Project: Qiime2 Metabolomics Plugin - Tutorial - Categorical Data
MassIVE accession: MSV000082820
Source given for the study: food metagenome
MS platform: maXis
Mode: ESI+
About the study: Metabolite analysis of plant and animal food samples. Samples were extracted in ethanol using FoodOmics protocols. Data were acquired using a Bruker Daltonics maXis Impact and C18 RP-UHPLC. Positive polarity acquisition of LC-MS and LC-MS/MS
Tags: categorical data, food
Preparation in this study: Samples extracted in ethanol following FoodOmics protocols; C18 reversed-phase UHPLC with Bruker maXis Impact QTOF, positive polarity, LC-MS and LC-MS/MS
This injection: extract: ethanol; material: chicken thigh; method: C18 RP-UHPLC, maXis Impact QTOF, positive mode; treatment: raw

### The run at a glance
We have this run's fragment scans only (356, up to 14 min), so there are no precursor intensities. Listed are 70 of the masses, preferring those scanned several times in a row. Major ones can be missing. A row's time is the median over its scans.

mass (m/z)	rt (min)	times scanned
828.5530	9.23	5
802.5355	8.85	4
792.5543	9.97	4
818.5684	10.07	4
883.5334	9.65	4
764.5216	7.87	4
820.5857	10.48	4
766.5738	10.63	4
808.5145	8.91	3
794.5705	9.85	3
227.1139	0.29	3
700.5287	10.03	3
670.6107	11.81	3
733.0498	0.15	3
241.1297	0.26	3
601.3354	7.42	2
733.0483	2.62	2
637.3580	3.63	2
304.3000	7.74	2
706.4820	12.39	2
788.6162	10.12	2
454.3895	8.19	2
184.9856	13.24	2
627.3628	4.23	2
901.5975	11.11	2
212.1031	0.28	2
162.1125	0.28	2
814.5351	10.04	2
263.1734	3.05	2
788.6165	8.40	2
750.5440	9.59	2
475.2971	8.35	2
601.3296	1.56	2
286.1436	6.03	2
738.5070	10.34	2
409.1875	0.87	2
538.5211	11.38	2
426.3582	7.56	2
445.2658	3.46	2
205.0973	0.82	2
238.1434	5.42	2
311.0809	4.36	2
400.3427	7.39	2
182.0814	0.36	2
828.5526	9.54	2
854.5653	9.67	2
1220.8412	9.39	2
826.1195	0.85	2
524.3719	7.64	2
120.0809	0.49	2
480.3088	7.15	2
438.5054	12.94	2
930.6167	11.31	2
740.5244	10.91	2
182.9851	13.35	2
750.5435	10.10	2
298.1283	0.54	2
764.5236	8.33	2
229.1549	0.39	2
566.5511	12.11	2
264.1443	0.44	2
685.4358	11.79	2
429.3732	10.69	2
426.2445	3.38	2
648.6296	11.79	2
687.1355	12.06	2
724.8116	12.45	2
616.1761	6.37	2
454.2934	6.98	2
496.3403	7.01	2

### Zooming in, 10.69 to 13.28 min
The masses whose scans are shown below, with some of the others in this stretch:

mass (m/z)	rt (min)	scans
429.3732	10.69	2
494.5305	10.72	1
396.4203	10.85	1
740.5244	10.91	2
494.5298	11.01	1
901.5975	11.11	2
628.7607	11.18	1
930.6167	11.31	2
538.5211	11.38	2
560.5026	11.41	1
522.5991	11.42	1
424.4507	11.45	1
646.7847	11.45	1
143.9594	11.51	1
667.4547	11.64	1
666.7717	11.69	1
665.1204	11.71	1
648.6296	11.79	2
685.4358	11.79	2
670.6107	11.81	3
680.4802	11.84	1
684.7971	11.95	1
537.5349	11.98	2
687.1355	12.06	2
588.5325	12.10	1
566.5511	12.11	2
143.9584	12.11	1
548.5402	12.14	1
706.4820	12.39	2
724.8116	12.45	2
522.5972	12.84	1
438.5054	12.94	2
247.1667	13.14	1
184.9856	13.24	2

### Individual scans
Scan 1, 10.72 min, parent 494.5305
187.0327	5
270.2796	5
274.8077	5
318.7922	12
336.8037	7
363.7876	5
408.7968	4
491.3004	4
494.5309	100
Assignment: Reads as inorganic or metal-containing ion. Estimated probability 0.65.

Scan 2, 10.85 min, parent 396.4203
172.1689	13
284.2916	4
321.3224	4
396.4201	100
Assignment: Tentative composition C26H54NO+. Estimated probability 0.61.
Peaks:
  m/z 172.1689 C10H22NO+
  m/z 396.4201 precursor
Candidates for C26H53NO [M+H]+, with the chance of each:
  N-hexadecyldecanamide, CCCCCCCCCCCCCCCCNC(=O)CCCCCCCCC 0.10
  something else 0.90

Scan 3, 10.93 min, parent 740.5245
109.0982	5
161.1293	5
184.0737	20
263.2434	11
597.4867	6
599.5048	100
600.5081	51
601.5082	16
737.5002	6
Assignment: The ion is C41H75NO8P+. Estimated probability 1.00. Class: Glycerophospholipids.
Peaks:
  m/z 184.0737 C5H15NO4P+
  m/z 599.5048 C39H67O4+

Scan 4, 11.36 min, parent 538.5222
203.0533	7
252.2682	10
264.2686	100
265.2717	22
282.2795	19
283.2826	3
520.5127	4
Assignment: ceramide; Cer 18:1;O2/16:0; C34H67NO3; [M+H]+. Double-bond positions are not determined.
Peaks:
  m/z 252.2682 C17H34N+
  m/z 264.2686 C18H34N+
  m/z 282.2795 C18H36NO+

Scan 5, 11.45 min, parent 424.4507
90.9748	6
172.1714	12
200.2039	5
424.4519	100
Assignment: Tentative composition C28H58NO+.

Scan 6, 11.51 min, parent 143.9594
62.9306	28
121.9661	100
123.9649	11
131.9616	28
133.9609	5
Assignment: Reads as inorganic or metal-containing ion. Estimated probability 0.80.

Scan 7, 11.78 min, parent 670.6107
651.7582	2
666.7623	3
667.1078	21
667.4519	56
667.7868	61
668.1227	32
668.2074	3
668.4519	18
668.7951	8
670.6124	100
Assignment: The ion is C42H81NNaO3+. This ion alone may not settle the call. Some main peaks are unassigned, so the spectrum may be mixed.

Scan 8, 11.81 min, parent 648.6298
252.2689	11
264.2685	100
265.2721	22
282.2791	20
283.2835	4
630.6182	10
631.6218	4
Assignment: Lipid: Cer 18:1;O2/24:1 (C42H81NO3, [M+H]+). Double-bond positions are not determined.
Peaks:
  m/z 252.2689 C17H34N+
  m/z 264.2685 C18H34N+
  m/z 282.2791 C18H36NO+
  m/z 630.6182 C42H80NO2+ loss of H2O

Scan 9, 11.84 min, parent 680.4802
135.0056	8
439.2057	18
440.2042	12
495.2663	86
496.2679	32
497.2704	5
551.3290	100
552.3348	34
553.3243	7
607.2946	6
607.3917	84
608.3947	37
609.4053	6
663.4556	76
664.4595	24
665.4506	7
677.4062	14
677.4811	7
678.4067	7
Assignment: [M+NH4]+ of C42H63O4P, probably Tris(2,4-di-tert-butylphenyl)phosphate, CC(C)(C)c1ccc(OP(=O)(Oc2ccc(C(C)(C)C)cc2C(C)(C)C)Oc2ccc(C(C)(C)C)cc2C(C)(C)C)c(C(C)(C)C)c1. Estimated probability 0.80. Class: Organic phosphoric acids and derivatives.
Peaks:
  m/z 495.2663 C30H40O4P+
  m/z 551.3290 C34H48O4P+
  m/z 607.3917 C38H56O4P+ loss of C4H11N
  m/z 609.4053 C38H58O4P+ loss of C4H9N
  m/z 663.4556 C42H64O4P+ loss of NH3
Candidates for C42H63O4P [M+NH4]+, with the chance of each:
  Tris(2,4-di-tert-butylphenyl)phosphate, CC(C)(C)c1ccc(OP(=O)(Oc2ccc(C(C)(C)C)cc2C(C)(C)C)Oc2ccc(C(C)(C)C)cc2C(C)(C)C)c(C(C)(C)C)c1 0.80
  something else 0.20

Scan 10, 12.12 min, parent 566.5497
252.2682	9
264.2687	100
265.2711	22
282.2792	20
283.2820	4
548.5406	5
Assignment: [M+H]+ of Cer 18:1;O2/18:0, C36H71NO3 (rule-based lipid annotation).
Peaks:
  m/z 252.2682 C17H34N+
  m/z 264.2687 C18H34N+
  m/z 282.2792 C18H36NO+
  m/z 548.5406 C36H70NO2+ loss of H2O

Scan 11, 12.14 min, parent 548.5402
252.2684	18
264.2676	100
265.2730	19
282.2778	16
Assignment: Comes out with scan 10, and together they fit one molecule, C36H71NO3, as [M+H]+ there and [M+H-H2O]+ here. Likely the lipid Cer 36:1;O2 (C36H71NO3, [M+H-H2O]+). Estimated probability 0.75.
Peaks:
  m/z 252.2684 C17H34N+
  m/z 264.2676 C18H34N+

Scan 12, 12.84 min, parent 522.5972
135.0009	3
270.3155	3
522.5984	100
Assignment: The ion is C36H76N+. This scan alone may not settle the call.

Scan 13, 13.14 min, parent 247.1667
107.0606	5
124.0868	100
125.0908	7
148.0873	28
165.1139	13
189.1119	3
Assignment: Tentative composition C12H19N6+. Estimated probability 0.74.
Peaks:
  m/z 107.0606 C6H7N2+
  m/z 124.0868 C6H10N3+
  m/z 148.0873 C8H10N3+ loss of C4H9N3
  m/z 165.1139 C8H13N4+ loss of C4H6N2

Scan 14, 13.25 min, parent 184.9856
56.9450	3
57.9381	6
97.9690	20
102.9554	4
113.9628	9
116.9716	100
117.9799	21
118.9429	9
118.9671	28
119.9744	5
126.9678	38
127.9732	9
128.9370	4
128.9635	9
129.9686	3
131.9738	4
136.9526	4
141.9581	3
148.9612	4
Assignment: Reads as inorganic or metal-containing ion. Estimated probability 0.80.

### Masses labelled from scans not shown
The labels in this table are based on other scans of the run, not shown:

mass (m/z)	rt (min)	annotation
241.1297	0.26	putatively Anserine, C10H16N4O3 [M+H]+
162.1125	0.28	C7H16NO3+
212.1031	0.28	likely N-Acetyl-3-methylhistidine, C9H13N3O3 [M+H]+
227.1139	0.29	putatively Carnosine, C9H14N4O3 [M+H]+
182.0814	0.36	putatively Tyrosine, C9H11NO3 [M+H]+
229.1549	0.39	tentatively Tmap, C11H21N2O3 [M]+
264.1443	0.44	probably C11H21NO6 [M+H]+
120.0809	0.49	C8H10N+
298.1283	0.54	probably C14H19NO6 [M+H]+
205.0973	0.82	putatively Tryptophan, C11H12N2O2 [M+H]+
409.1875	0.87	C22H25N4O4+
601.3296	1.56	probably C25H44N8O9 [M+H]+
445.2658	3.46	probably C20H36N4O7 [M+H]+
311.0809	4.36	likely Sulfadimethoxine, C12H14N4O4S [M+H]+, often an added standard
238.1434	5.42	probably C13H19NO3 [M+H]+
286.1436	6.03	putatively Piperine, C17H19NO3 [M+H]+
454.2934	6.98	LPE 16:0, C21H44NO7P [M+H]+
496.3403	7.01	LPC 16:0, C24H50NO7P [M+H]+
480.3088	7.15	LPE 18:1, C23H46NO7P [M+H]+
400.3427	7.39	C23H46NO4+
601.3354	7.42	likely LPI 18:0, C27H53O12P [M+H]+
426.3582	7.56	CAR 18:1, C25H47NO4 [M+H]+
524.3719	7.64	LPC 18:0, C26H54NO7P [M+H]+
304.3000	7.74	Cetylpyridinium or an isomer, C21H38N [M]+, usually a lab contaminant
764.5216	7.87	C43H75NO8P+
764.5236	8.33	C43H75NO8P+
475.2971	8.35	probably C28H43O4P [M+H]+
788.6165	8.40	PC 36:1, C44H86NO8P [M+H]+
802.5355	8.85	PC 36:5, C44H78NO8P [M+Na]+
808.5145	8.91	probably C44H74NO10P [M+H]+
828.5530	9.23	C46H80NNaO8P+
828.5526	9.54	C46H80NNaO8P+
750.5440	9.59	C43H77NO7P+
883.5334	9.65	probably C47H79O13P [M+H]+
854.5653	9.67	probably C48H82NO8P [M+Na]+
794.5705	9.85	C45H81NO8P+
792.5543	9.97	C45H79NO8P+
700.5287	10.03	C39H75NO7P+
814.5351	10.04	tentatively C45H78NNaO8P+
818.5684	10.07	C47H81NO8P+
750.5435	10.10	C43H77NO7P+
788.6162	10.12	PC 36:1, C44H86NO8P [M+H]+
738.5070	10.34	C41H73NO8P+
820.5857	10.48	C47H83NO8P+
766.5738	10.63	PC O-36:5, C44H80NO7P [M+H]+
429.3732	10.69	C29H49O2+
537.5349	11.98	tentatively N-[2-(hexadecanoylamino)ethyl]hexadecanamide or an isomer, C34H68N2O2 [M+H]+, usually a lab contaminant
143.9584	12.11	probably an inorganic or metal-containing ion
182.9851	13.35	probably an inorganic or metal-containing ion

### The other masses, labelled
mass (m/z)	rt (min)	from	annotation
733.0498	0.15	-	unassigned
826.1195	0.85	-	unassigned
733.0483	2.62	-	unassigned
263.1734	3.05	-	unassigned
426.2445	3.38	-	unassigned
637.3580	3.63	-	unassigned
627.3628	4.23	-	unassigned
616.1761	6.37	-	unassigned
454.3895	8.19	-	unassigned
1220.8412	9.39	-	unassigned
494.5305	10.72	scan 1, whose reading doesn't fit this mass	unassigned
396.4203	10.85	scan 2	tentatively C26H54NO+
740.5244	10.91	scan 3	C41H75NO8P+
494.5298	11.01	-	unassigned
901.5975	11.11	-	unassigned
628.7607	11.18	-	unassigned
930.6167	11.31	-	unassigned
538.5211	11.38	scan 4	Cer 18:1;O2/16:0, C34H67NO3 [M+H]+
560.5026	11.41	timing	probably [M+Na]+ of the molecule that gives 538.5211 (Cer 18:1;O2/16:0)
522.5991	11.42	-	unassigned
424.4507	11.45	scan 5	tentatively C28H58NO+
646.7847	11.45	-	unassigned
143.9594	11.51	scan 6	probably an inorganic or metal-containing ion
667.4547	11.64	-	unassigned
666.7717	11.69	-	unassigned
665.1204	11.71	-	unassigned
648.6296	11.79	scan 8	Cer 18:1;O2/24:1, C42H81NO3 [M+H]+
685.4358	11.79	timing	probably [M+Na]+ of the molecule that gives 680.4802 (likely Tris(2,4-di-tert-butylphenyl)phosphate), usually a lab contaminant
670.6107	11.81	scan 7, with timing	probably [M+Na]+ of the molecule that gives 648.6296 (Cer 18:1;O2/24:1)
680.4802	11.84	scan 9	likely Tris(2,4-di-tert-butylphenyl)phosphate, C42H63O4P [M+NH4]+, usually a lab contaminant
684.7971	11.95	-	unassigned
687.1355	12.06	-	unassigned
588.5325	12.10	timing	probably [M+Na]+ of the molecule that gives 566.5511 (Cer 18:1;O2/18:0)
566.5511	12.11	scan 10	Cer 18:1;O2/18:0, C36H71NO3 [M+H]+
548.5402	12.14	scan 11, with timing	probably [M+H-H2O]+ of the molecule that gives 566.5511 (Cer 18:1;O2/18:0)
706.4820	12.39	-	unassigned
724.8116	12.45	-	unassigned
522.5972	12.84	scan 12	probably C36H76N+
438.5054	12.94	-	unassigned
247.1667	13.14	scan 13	tentatively C12H19N6+
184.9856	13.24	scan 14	probably an inorganic or metal-containing ion

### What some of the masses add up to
- At 11.38 min, 2 masses probably come from one molecule, Cer 18:1;O2/16:0 (C34H67NO3): 538.5211 [M+H]+ and 560.5026 [M+Na]+.
- At 11.79 min, 2 masses probably come from one molecule, Cer 18:1;O2/24:1 (C42H81NO3): 648.6296 [M+H]+ and 670.6107 [M+Na]+.
- At 11.84 min, 2 masses probably come from one molecule, likely Tris(2,4-di-tert-butylphenyl)phosphate (C42H63O4P), usually a lab contaminant: 680.4802 [M+NH4]+ and 685.4358 [M+Na]+.
- At 12.11 min, 3 masses probably come from one molecule, Cer 18:1;O2/18:0 (C36H71NO3): 566.5511 [M+H]+, 588.5325 [M+Na]+ and 548.5402 [M+H-H2O]+.